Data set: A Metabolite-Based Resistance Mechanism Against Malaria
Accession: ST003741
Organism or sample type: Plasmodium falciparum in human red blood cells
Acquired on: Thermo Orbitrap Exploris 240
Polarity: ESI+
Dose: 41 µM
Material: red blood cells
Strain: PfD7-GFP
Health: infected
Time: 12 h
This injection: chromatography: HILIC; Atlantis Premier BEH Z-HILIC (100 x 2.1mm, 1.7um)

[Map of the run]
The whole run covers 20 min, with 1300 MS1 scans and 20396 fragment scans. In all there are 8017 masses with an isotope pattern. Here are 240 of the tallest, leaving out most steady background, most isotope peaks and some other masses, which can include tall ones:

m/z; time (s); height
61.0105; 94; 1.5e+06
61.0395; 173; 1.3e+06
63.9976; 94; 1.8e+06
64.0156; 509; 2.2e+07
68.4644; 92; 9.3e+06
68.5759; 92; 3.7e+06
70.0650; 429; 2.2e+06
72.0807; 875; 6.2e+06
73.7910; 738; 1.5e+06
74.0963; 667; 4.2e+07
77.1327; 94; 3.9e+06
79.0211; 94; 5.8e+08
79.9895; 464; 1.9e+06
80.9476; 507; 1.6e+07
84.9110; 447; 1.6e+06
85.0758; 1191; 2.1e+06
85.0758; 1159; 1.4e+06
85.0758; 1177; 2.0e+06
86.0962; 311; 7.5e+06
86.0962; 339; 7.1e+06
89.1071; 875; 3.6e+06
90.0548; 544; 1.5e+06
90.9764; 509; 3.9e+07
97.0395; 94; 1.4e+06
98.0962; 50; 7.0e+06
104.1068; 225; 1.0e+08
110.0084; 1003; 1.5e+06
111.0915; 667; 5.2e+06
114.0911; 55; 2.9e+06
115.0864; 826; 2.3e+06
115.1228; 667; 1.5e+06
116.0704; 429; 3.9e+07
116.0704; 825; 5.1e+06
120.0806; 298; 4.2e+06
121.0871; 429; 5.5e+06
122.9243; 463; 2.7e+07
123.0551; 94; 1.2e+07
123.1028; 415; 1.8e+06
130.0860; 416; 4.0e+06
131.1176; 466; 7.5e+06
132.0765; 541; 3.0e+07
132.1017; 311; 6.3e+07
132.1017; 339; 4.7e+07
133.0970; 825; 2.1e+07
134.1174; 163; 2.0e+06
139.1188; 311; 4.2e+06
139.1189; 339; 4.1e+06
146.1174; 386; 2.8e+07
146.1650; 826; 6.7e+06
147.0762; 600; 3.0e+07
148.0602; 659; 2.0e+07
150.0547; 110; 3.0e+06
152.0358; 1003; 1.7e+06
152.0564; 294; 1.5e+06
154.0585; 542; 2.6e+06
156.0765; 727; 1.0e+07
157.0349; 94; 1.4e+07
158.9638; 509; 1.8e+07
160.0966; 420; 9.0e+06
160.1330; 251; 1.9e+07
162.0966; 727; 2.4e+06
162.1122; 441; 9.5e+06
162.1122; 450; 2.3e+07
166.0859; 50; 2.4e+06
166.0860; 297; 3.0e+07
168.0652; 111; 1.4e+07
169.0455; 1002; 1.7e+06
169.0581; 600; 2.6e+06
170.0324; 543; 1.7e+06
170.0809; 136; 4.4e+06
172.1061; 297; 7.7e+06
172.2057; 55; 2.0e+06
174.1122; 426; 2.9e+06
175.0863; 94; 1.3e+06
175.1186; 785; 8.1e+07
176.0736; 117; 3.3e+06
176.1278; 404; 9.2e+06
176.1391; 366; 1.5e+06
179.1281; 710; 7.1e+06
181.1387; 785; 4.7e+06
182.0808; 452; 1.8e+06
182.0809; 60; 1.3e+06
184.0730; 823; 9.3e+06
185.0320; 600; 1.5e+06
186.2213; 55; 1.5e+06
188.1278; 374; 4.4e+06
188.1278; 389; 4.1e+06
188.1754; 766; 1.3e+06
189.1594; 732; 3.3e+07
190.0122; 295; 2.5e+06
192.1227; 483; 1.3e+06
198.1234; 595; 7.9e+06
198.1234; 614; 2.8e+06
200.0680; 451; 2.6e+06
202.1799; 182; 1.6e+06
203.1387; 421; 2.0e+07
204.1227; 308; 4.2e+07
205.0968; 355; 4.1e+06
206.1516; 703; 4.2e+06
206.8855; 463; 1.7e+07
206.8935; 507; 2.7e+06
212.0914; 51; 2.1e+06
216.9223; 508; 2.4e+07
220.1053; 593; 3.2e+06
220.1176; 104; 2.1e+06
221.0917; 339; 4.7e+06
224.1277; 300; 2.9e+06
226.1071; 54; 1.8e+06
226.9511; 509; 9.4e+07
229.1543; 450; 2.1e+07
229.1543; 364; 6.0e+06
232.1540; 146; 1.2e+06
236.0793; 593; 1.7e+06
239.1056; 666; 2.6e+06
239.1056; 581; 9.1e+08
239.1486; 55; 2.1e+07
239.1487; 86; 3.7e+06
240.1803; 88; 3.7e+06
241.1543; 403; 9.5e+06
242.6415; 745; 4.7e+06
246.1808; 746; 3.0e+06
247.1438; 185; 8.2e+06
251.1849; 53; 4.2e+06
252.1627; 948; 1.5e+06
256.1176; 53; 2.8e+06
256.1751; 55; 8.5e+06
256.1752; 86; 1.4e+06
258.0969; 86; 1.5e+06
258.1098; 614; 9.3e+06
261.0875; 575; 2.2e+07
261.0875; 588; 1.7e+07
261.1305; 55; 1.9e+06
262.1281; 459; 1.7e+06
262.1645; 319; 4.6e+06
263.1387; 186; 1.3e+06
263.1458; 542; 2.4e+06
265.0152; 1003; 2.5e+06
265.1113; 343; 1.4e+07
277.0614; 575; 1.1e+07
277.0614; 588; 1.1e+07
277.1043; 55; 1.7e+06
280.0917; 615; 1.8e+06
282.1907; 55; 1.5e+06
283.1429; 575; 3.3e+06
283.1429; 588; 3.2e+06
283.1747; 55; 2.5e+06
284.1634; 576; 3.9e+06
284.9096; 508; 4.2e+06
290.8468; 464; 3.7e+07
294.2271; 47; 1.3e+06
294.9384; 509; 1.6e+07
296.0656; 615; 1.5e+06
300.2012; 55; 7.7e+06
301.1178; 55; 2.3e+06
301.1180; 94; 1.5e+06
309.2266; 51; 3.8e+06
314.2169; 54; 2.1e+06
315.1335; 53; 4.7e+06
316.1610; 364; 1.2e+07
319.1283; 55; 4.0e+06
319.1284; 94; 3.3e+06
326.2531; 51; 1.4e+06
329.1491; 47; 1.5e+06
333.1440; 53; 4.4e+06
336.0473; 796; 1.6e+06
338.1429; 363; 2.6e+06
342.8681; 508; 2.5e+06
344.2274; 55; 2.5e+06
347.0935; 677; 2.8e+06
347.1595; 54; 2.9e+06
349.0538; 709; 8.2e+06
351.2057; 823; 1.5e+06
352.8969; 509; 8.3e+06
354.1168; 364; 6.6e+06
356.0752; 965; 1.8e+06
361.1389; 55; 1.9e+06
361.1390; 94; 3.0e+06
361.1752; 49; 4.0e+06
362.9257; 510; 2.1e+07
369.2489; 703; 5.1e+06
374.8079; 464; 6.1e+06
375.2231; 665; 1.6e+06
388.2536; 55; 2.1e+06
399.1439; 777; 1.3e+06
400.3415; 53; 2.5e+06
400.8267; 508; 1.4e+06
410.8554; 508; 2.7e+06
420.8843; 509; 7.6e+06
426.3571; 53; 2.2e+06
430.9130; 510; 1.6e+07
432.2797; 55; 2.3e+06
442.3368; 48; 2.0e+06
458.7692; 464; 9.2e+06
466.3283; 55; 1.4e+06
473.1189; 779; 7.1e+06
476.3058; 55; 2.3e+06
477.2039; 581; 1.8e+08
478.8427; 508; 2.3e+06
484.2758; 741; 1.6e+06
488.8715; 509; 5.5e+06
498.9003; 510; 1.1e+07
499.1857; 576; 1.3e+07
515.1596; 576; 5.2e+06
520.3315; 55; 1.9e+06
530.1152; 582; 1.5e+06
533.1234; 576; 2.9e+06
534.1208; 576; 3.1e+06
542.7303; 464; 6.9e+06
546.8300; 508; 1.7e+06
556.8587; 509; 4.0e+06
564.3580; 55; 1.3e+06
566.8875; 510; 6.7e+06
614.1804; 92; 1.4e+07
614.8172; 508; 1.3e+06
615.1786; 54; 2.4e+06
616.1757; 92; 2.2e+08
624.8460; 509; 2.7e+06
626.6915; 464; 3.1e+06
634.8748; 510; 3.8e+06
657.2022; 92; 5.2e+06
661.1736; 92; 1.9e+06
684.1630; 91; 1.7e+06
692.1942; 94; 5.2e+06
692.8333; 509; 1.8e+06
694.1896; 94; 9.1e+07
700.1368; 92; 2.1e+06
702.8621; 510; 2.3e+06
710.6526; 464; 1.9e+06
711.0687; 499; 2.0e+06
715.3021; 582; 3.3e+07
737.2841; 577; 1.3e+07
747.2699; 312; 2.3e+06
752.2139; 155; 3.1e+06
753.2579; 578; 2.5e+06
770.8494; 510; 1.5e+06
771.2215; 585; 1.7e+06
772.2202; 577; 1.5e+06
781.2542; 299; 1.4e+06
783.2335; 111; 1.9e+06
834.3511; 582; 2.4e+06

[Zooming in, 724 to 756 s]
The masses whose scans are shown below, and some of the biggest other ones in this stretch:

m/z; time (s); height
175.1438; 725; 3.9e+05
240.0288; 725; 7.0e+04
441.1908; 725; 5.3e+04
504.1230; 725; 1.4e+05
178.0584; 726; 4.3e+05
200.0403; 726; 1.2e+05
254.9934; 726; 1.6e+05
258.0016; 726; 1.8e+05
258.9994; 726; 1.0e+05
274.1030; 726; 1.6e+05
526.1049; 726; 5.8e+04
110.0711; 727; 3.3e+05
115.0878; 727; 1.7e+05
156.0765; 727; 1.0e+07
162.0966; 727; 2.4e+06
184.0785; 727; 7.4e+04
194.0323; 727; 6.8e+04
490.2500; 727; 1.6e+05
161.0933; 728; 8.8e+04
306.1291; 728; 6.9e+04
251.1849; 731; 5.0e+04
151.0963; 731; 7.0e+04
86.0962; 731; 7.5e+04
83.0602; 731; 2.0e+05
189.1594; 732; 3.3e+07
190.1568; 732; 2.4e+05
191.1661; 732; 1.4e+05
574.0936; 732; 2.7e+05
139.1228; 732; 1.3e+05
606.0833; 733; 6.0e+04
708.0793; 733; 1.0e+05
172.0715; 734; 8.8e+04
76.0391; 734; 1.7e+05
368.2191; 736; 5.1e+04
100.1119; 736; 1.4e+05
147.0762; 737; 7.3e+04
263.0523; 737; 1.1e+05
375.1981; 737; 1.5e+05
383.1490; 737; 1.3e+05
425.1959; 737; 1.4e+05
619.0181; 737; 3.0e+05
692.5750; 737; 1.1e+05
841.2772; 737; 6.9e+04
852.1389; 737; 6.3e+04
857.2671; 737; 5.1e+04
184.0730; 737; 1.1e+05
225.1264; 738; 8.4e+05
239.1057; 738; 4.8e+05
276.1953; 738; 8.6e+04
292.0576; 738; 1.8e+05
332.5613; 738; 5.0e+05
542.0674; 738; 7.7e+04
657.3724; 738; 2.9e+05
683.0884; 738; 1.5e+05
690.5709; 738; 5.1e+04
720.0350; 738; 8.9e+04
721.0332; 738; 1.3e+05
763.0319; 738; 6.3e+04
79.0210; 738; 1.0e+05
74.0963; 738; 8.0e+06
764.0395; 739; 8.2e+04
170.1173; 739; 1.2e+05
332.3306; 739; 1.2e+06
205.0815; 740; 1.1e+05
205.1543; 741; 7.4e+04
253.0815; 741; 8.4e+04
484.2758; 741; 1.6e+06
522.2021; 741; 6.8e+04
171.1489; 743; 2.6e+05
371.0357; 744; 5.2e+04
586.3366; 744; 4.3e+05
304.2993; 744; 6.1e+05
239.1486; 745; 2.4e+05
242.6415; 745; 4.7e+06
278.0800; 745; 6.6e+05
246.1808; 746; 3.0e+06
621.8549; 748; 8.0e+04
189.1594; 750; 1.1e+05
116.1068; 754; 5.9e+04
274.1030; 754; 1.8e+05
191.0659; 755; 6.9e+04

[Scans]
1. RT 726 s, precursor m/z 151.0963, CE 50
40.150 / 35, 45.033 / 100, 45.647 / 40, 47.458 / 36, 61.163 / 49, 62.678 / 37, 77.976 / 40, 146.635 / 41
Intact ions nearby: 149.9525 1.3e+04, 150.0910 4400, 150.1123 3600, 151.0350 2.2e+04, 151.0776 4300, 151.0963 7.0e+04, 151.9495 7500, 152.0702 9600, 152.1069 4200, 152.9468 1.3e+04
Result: Composition C6H15O4+; not identified further. This scan alone may not settle the call. Much of the strong signal is not assigned to this ion.

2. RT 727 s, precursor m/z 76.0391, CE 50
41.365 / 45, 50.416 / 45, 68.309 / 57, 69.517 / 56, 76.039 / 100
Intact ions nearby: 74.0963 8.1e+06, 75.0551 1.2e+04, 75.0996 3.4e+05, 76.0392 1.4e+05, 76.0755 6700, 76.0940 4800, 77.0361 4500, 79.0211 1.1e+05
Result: Ion formula probably C2H6NO2+. This scan alone may not settle the call. Much of the strong signal is not assigned to this ion.

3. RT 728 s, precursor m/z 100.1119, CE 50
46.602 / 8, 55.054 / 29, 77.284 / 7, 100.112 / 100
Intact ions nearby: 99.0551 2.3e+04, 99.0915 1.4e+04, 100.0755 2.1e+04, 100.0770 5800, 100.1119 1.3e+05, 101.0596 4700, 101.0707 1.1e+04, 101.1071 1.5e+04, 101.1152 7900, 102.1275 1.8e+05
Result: Composition C6H14N+; not identified further. This scan alone may not settle the call. Estimated probability 0.98.
Annotated peaks: m/z 100.112 precursor; m/z 55.054 C4H7+ (C2H7N lost)

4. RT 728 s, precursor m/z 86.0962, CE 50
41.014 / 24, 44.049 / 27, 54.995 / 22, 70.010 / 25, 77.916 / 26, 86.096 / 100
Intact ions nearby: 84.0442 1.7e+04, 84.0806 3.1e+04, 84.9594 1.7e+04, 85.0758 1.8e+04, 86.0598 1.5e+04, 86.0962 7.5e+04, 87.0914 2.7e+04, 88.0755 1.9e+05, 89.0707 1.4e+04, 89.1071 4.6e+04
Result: Composition C5H12N+; not identified further. Possibly formed in the source.

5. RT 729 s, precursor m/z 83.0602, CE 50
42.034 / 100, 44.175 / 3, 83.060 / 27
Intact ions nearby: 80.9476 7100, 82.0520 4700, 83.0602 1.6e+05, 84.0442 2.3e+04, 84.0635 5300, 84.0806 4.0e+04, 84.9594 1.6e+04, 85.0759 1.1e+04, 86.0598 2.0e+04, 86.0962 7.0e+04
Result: Composition C4H7N2+; not identified further. This scan alone may not settle the call. Estimated probability 0.98.
Annotated peaks: m/z 83.060 precursor; m/z 42.034 C2H4N+ (C2H3N lost)

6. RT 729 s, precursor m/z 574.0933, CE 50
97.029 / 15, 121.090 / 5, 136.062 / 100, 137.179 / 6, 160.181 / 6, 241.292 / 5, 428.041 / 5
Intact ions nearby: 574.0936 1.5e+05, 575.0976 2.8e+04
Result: C16H26N5O14P2+; most likely C16H25N5O14P2 as [M+H]+. No structure assigned. Estimated probability 0.97. Class: Purine nucleotides.
Annotated peaks: m/z 428.041 C15H16N3O8P2+; m/z 160.181 C8H22N3+; m/z 136.062 C5H6N5+; m/z 97.029 C5H5O2+
Ranked candidates for C16H25N5O14P2 [M+H]+: CC1OC(OP(=O)(O)OP(=O)(O)OCC2OC(n3cnc4c(N)ncnc43)C(O)C2O)C(O)C(O)C1O (0.17); CC(OP(=O)(OCC1OC(n2cnc3c(N)ncnc32)C(O)C1O)OP(=O)(O)O)C(O)C(O)C(O)C=O (0.04); none of these (0.79)

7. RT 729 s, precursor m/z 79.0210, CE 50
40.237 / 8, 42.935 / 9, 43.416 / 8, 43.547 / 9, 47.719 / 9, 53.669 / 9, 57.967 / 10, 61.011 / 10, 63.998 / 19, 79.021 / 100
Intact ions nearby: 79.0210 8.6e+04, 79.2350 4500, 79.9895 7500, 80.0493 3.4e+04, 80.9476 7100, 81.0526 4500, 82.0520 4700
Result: [M+H]+ of C2H6OS; a weak lead is Dimethyl sulfoxide, C[S+](C)[O-] or something close to it.

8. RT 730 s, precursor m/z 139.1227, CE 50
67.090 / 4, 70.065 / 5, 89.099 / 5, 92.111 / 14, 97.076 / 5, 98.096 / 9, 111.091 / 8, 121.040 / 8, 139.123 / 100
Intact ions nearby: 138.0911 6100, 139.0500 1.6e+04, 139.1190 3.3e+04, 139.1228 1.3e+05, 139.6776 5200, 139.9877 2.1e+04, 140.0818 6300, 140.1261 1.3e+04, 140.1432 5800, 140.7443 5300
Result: Composition C8H15N2+; not identified further.

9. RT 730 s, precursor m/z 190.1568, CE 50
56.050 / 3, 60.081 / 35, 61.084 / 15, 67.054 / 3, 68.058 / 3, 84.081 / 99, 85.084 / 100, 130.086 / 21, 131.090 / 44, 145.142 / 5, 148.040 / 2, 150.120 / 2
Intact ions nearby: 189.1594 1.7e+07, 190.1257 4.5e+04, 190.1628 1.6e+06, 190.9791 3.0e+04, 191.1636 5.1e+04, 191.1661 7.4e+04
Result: Unknown. The spectrum may be mixed.

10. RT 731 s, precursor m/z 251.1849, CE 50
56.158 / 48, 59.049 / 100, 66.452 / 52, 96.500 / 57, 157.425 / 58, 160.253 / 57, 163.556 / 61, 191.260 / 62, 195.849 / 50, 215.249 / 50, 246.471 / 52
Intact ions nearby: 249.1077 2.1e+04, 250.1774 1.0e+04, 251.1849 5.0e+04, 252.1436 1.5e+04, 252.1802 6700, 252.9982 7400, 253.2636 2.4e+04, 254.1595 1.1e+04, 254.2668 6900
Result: Ion formula probably C12H27O5+. Much of the strong signal is not assigned to this ion.

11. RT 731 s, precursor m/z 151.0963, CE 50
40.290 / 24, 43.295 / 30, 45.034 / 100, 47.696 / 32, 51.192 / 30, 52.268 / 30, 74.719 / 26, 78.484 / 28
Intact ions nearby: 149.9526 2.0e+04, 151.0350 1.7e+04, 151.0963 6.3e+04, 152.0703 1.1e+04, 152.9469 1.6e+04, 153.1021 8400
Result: Composition C6H15O4+; not identified further. This scan alone may not settle the call. Much of the strong signal is not assigned to this ion.

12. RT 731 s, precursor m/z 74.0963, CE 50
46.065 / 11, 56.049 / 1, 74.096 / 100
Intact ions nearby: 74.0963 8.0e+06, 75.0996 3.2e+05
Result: Composition C4H12N+; not identified further. Estimated probability 1.00. Class: Organonitrogen compounds. Possibly formed in the source.
Annotated peaks: m/z 74.096 precursor; m/z 46.065 C2H8N+ (C2H4 lost)

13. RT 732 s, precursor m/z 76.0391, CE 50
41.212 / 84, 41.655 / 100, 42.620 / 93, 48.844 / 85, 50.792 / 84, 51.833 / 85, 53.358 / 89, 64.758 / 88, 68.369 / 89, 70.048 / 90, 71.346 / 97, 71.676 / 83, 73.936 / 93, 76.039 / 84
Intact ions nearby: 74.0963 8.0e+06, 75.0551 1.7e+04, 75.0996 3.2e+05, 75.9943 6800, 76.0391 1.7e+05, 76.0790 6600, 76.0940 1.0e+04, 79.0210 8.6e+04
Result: Ion formula probably C2H6NO2+. This scan alone may not settle the call. Much of the strong signal is not assigned to this ion.

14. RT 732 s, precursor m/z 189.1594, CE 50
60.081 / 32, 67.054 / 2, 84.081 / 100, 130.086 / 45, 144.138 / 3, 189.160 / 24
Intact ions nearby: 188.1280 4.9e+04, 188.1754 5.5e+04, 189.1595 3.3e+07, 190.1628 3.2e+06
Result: Composition C9H21N2O2+; not identified further. Estimated probability 1.00. Class: Carboxylic acids and derivatives.
Annotated peaks: m/z 189.160 precursor; m/z 130.086 C6H12NO2+ (C3H9N lost); m/z 84.081 C5H10N+; m/z 60.081 C3H10N+

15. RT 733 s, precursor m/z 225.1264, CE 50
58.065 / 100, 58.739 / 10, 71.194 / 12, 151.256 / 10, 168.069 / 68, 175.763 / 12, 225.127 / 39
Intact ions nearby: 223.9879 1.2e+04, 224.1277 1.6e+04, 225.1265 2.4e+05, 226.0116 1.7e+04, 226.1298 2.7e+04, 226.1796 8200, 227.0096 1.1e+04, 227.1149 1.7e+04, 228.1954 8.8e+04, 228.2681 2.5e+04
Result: Composition C8H21N2O3S+; not identified further. Estimated probability 1.00. Class: Organic sulfonic acids and derivatives.
Annotated peaks: m/z 225.127 precursor; m/z 168.069 C5H14NO3S+ (C3H7N lost); m/z 58.065 C3H8N+

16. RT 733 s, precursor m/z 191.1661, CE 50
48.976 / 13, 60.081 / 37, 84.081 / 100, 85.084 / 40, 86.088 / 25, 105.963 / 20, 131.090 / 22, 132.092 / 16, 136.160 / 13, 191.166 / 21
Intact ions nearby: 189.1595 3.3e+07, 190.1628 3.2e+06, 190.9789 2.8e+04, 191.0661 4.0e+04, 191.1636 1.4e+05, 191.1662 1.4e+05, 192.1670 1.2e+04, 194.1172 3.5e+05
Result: Composition C9H21N2O2+; not identified further. The selected precursor is its M+2 isotope peak. The spectrum may be mixed.

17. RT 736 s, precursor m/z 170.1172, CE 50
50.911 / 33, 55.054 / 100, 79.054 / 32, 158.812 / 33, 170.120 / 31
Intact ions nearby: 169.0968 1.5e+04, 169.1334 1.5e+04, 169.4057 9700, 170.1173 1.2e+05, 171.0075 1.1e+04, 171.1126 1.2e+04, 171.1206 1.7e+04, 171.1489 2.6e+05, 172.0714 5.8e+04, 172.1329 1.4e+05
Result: Composition C9H16NO2+; not identified further. Estimated probability 1.00.
Annotated peaks: m/z 79.054 C6H7+ (C3H9NO2 lost); m/z 55.054 C4H7+

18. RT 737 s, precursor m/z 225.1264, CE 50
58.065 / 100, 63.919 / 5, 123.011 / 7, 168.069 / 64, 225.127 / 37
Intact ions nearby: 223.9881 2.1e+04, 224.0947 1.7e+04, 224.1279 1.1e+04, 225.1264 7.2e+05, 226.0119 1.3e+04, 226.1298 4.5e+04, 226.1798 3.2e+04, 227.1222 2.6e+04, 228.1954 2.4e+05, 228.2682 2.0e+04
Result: Composition C8H21N2O3S+; not identified further. Estimated probability 1.00. Class: Organic sulfonic acids and derivatives.
Annotated peaks: m/z 225.127 precursor; m/z 168.069 C5H14NO3S+ (C3H7N lost); m/z 123.011 C3H7O3S+; m/z 58.065 C3H8N+

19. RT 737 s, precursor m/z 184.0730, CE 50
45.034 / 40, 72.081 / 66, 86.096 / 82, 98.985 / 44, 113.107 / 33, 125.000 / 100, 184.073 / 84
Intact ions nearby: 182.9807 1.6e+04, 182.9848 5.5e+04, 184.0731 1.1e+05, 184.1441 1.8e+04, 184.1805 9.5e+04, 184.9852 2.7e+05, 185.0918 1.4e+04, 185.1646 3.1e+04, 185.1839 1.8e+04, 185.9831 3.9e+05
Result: [M]+ of C5H15NO4P: Phosphocholine, C[N+](C)(C)CCOP(=O)([O-])O. Estimated probability 0.92.
Annotated peaks: m/z 184.073 precursor; m/z 125.000 C2H6O4P+ (C3H9N lost); m/z 98.985 H4O4P+ (C5H11N lost); m/z 86.096 C5H12N+ (H3PO4 lost); m/z 72.081 C4H10N+; m/z 45.034 C2H5O+
Ranked candidates for C5H14NO4P [M]+: Phosphocholine, C[N+](C)(C)CCOP(=O)([O-])O (0.92); none of these (0.08)

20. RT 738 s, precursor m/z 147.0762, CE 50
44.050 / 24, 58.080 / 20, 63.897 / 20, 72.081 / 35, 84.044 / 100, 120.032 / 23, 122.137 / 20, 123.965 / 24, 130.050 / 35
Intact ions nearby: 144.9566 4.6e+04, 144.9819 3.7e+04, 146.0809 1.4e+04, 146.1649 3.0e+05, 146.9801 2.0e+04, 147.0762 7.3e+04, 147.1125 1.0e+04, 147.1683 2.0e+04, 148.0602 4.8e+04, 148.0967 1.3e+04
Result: C5H11N2O3+; most likely C5H10N2O3 as [M+H]+. No structure assigned. Estimated probability 0.92.
Annotated peaks: m/z 130.050 C5H8NO3+ (NH3 lost); m/z 84.044 C4H6NO+ (CH5NO2 lost); m/z 72.081 C4H10N+ (CHNO3 lost); m/z 44.050 C2H6N+
Ranked candidates for C5H10N2O3 [M+H]+: Glutamine, NC(=O)CCC(N)C(=O)O (0.34); none of these (0.66)

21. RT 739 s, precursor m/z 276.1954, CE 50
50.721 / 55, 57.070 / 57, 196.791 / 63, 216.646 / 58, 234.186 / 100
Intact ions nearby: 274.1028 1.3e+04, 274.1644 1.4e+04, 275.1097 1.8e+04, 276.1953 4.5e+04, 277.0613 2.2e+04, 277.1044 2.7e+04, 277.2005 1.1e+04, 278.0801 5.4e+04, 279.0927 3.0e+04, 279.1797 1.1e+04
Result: Composition C17H26NO2+; not identified further. Much of the strong signal is not assigned to this ion.

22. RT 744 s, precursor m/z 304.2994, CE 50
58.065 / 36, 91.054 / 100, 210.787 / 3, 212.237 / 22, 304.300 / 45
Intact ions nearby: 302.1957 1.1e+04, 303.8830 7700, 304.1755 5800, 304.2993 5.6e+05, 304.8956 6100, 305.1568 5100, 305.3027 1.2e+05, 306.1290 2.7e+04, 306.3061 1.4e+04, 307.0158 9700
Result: Benzododecinium, CCCCCCCCCCCC[N+](C)(C)Cc1ccccc1 or a close isomer (C21H38N, [M]+). Estimated probability 0.97. Class: Benzene and substituted derivatives.
Annotated peaks: m/z 304.300 precursor; m/z 212.237 C14H30N+ (C7H8 lost); m/z 91.054 C7H7+; m/z 58.065 C3H8N+

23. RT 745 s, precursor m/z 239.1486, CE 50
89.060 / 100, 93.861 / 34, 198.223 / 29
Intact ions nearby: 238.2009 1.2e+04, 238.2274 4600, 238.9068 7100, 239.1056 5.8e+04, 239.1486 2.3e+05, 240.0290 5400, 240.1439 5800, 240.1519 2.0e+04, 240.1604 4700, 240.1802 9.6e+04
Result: Composition C10H23O6+; not identified further. Estimated probability 0.94.
Annotated peaks: m/z 89.060 C4H9O2+
Ranked candidates for C10H22O6 [M+H]+: pentaethylene glycol, OCCOCCOCCOCCOCCO (0.48); none of these (0.52)

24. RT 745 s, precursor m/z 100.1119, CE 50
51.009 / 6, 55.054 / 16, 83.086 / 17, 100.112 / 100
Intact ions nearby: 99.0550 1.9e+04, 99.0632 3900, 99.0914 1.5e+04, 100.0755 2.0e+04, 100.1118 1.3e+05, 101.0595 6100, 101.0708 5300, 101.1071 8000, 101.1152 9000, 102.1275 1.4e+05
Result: Composition C6H14N+; not identified further. Estimated probability 1.00.
Annotated peaks: m/z 100.112 precursor; m/z 83.086 C6H11+ (NH3 lost); m/z 55.054 C4H7+ (C2H7N lost)

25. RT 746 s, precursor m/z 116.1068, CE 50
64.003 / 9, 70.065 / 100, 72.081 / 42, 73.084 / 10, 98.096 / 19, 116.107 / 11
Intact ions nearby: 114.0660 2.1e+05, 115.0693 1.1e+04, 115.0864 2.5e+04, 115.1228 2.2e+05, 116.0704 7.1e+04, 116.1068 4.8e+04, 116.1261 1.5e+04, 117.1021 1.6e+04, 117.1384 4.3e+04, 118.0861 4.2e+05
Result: Composition C6H14NO+; not identified further. Estimated probability 1.00.
Annotated peaks: m/z 116.107 precursor; m/z 98.096 C6H12N+ (H2O lost); m/z 72.081 C4H10N+ (C2H4O lost); m/z 70.065 C4H8N+ (C2H6O lost)

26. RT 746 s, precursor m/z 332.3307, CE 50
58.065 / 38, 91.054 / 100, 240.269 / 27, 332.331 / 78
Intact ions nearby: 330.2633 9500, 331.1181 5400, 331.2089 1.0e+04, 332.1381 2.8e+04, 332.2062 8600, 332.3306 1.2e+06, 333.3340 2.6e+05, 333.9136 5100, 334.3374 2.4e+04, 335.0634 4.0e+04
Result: Composition C23H42N+; not identified further. Estimated probability 1.00. Class: Benzene and substituted derivatives.
Annotated peaks: m/z 332.331 precursor; m/z 240.269 C16H34N+ (C7H8 lost); m/z 91.054 C7H7+; m/z 58.065 C3H8N+

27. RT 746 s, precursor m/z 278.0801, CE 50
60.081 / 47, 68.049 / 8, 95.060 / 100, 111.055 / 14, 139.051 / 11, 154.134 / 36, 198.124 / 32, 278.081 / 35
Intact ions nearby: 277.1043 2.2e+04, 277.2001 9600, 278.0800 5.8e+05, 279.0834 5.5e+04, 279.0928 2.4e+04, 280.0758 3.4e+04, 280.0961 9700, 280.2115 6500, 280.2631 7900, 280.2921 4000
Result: C9H16N3O5S+; most likely C9H16N3O5S as [M]+. No structure assigned. Estimated probability 0.93. Class: Carboxylic acids and derivatives.
Annotated peaks: m/z 278.081 precursor; m/z 198.124 C9H16N3O2+ (SO3 lost); m/z 154.134 C8H16N3+; m/z 139.051 C6H7N2O2+; m/z 111.055 C5H7N2O+; m/z 95.060 C5H7N2+; m/z 68.049 C4H6N+; m/z 60.081 C3H10N+
Ranked candidates: C[N+](C)(C)C(Cc1cnc(S(=O)(=O)O)[nH]1)C(=O)[O-] as [M]+ (0.15); C[N+](C)(C)C(Cc1cn(S(=O)(=O)O)cn1)C(=O)O as [M]+ (in silico) (0.09); none of these (0.76)

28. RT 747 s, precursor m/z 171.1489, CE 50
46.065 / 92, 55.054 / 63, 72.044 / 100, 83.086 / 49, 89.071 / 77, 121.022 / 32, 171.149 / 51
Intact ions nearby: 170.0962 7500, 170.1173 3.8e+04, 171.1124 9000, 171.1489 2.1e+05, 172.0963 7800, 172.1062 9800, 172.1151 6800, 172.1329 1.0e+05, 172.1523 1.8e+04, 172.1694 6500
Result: [M+H]+ of C9H18N2O: 3-Cyclohexyl-1,1-dimethylurea, CN(C)C(=O)NC1CCCCC1. Estimated probability 0.92. Class: Organic carbonic acids and derivatives.
Annotated peaks: m/z 171.149 precursor; m/z 89.071 C3H9N2O+ (C6H10 lost); m/z 83.086 C6H11+ (C3H8N2O lost); m/z 72.044 C3H6NO+ (C6H13N lost); m/z 55.054 C4H7+; m/z 46.065 C2H8N+
Ranked candidates for C9H18N2O [M+H]+: 3-Cyclohexyl-1,1-dimethylurea, CN(C)C(=O)NC1CCCCC1 (0.92); none of these (0.08)

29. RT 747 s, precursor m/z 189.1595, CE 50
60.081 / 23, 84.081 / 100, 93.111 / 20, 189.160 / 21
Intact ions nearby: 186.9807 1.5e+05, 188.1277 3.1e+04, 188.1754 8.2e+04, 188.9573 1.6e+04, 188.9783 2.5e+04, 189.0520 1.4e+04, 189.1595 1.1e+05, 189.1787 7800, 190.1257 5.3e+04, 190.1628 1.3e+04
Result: Composition C9H21N2O2+; not identified further. Estimated probability 1.00.
Annotated peaks: m/z 189.160 precursor; m/z 84.081 C5H10N+; m/z 60.081 C3H10N+

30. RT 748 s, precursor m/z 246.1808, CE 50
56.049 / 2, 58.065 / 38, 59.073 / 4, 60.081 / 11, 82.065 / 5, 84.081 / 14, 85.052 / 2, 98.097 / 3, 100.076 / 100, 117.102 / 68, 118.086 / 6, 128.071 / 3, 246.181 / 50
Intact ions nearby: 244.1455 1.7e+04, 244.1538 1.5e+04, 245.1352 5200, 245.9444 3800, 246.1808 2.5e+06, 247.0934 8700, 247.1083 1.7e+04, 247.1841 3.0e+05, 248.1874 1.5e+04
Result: Composition C11H24N3O3+; not identified further. Estimated probability 1.00. Class: Carboxylic acids and derivatives.
Annotated peaks: m/z 246.181 precursor; m/z 118.086 C5H12NO2+; m/z 117.102 C5H13N2O+; m/z 100.076 C5H10NO+; m/z 84.081 C5H10N+; m/z 82.065 C5H8N+; m/z 60.081 C3H10N+; m/z 58.065 C3H8N+
Ranked candidates for C11H24N3O3 [M]+: C[N+](C)(C)CC(=O)NCCCCC(N)C(=O)O (0.22); C[N+](C)(C)CC(=O)NC(CCCCN)C(=O)O (in silico) (0.12); none of these (0.66)

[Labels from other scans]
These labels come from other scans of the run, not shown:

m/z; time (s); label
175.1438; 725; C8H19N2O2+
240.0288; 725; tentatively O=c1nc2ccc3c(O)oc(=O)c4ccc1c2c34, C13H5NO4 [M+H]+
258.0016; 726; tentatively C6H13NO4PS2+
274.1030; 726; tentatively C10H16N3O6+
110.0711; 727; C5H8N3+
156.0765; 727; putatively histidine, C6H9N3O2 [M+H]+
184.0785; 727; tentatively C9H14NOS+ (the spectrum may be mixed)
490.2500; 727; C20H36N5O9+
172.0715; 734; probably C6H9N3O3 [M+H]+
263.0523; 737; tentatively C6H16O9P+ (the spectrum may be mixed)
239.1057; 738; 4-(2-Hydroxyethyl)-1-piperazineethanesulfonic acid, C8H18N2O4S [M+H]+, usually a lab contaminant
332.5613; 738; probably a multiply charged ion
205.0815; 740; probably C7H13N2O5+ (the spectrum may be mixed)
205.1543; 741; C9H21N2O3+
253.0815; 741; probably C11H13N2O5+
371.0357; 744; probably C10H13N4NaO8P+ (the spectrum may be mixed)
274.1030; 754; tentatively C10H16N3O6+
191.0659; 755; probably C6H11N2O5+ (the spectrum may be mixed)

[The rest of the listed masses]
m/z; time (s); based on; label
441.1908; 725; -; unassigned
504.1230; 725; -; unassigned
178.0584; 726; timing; probably [M+Na]+ of the molecule that gives 156.0765 (putatively histidine)
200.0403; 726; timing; probably [M+2Na-H]+ of the molecule that gives 156.0765 (putatively histidine)
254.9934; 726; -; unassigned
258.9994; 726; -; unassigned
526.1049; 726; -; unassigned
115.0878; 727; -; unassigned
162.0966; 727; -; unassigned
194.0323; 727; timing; probably [M+K]+ of the molecule that gives 156.0765 (putatively histidine)
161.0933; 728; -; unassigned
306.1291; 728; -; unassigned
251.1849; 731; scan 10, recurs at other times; tentatively C12H27O5+ (the spectrum may be mixed) (perhaps background, or a peak's tail)
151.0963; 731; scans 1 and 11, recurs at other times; probably C6H15O4+ (the spectrum may be mixed) (perhaps background, or a peak's tail)
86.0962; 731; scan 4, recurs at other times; probably C5H12N+ (perhaps background, or a peak's tail)
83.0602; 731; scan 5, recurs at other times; probably C4H7N2+ (perhaps background, or a peak's tail)
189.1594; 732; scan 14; C9H21N2O2+
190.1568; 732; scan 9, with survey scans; probably an isotope peak of 189.1594
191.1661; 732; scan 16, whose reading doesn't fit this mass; unassigned
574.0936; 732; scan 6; probably C16H25N5O14P2 [M+H]+
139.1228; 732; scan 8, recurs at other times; probably C8H15N2+ (perhaps background, or a peak's tail)
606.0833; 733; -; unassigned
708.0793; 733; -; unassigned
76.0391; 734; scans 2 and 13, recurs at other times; tentatively C2H6NO2+ (the spectrum may be mixed) (perhaps background, or a peak's tail)
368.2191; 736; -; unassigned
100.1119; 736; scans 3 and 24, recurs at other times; probably C6H14N+ (perhaps background, or a peak's tail)
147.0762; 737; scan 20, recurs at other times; probably C5H10N2O3 [M+H]+ (perhaps background, or a peak's tail)
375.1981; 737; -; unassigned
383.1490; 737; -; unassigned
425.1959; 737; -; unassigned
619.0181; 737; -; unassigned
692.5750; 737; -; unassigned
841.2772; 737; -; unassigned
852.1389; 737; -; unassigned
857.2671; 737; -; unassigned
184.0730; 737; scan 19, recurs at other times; Phosphocholine, C5H15NO4P [M]+ (perhaps background, or a peak's tail)
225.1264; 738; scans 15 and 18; C8H21N2O3S+
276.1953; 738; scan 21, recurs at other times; probably C17H26NO2+ (the spectrum may be mixed) (perhaps background, or a peak's tail)
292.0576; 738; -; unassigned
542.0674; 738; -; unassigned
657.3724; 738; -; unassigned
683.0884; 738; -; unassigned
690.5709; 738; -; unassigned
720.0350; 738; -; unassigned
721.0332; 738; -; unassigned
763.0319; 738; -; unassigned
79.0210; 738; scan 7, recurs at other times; tentatively Dimethyl sulfoxide or an isomer, C2H6OS [M+H]+, usually a lab contaminant (perhaps background, or a peak's tail)
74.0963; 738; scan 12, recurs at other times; C4H12N+ (perhaps background, or a peak's tail)
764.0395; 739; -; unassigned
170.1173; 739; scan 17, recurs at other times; C9H16NO2+ (perhaps background, or a peak's tail)
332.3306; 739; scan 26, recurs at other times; C23H42N+ (perhaps background, or a peak's tail)
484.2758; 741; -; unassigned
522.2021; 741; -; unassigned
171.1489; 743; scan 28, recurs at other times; 3-Cyclohexyl-1,1-dimethylurea, C9H18N2O [M+H]+ (perhaps background, or a peak's tail)
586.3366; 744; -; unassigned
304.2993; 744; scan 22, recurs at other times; Benzododecinium or an isomer, C21H38N [M]+, usually a lab contaminant (perhaps background, or a peak's tail)
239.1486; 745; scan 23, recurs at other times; C10H23O6+ (perhaps background, or a peak's tail)
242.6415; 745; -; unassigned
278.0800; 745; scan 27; probably C9H16N3O5S [M]+
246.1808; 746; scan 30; C11H24N3O3+
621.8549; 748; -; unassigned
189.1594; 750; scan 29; C9H21N2O2+
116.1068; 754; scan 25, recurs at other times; C6H14NO+ (perhaps background, or a peak's tail)

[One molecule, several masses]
- At 727 s, 4 masses probably come from one molecule, putatively histidine (C6H9N3O2): 156.0765 [M+H]+, 178.0584 [M+Na]+, 194.0323 [M+K]+ and 200.0403 [M+2Na-H]+.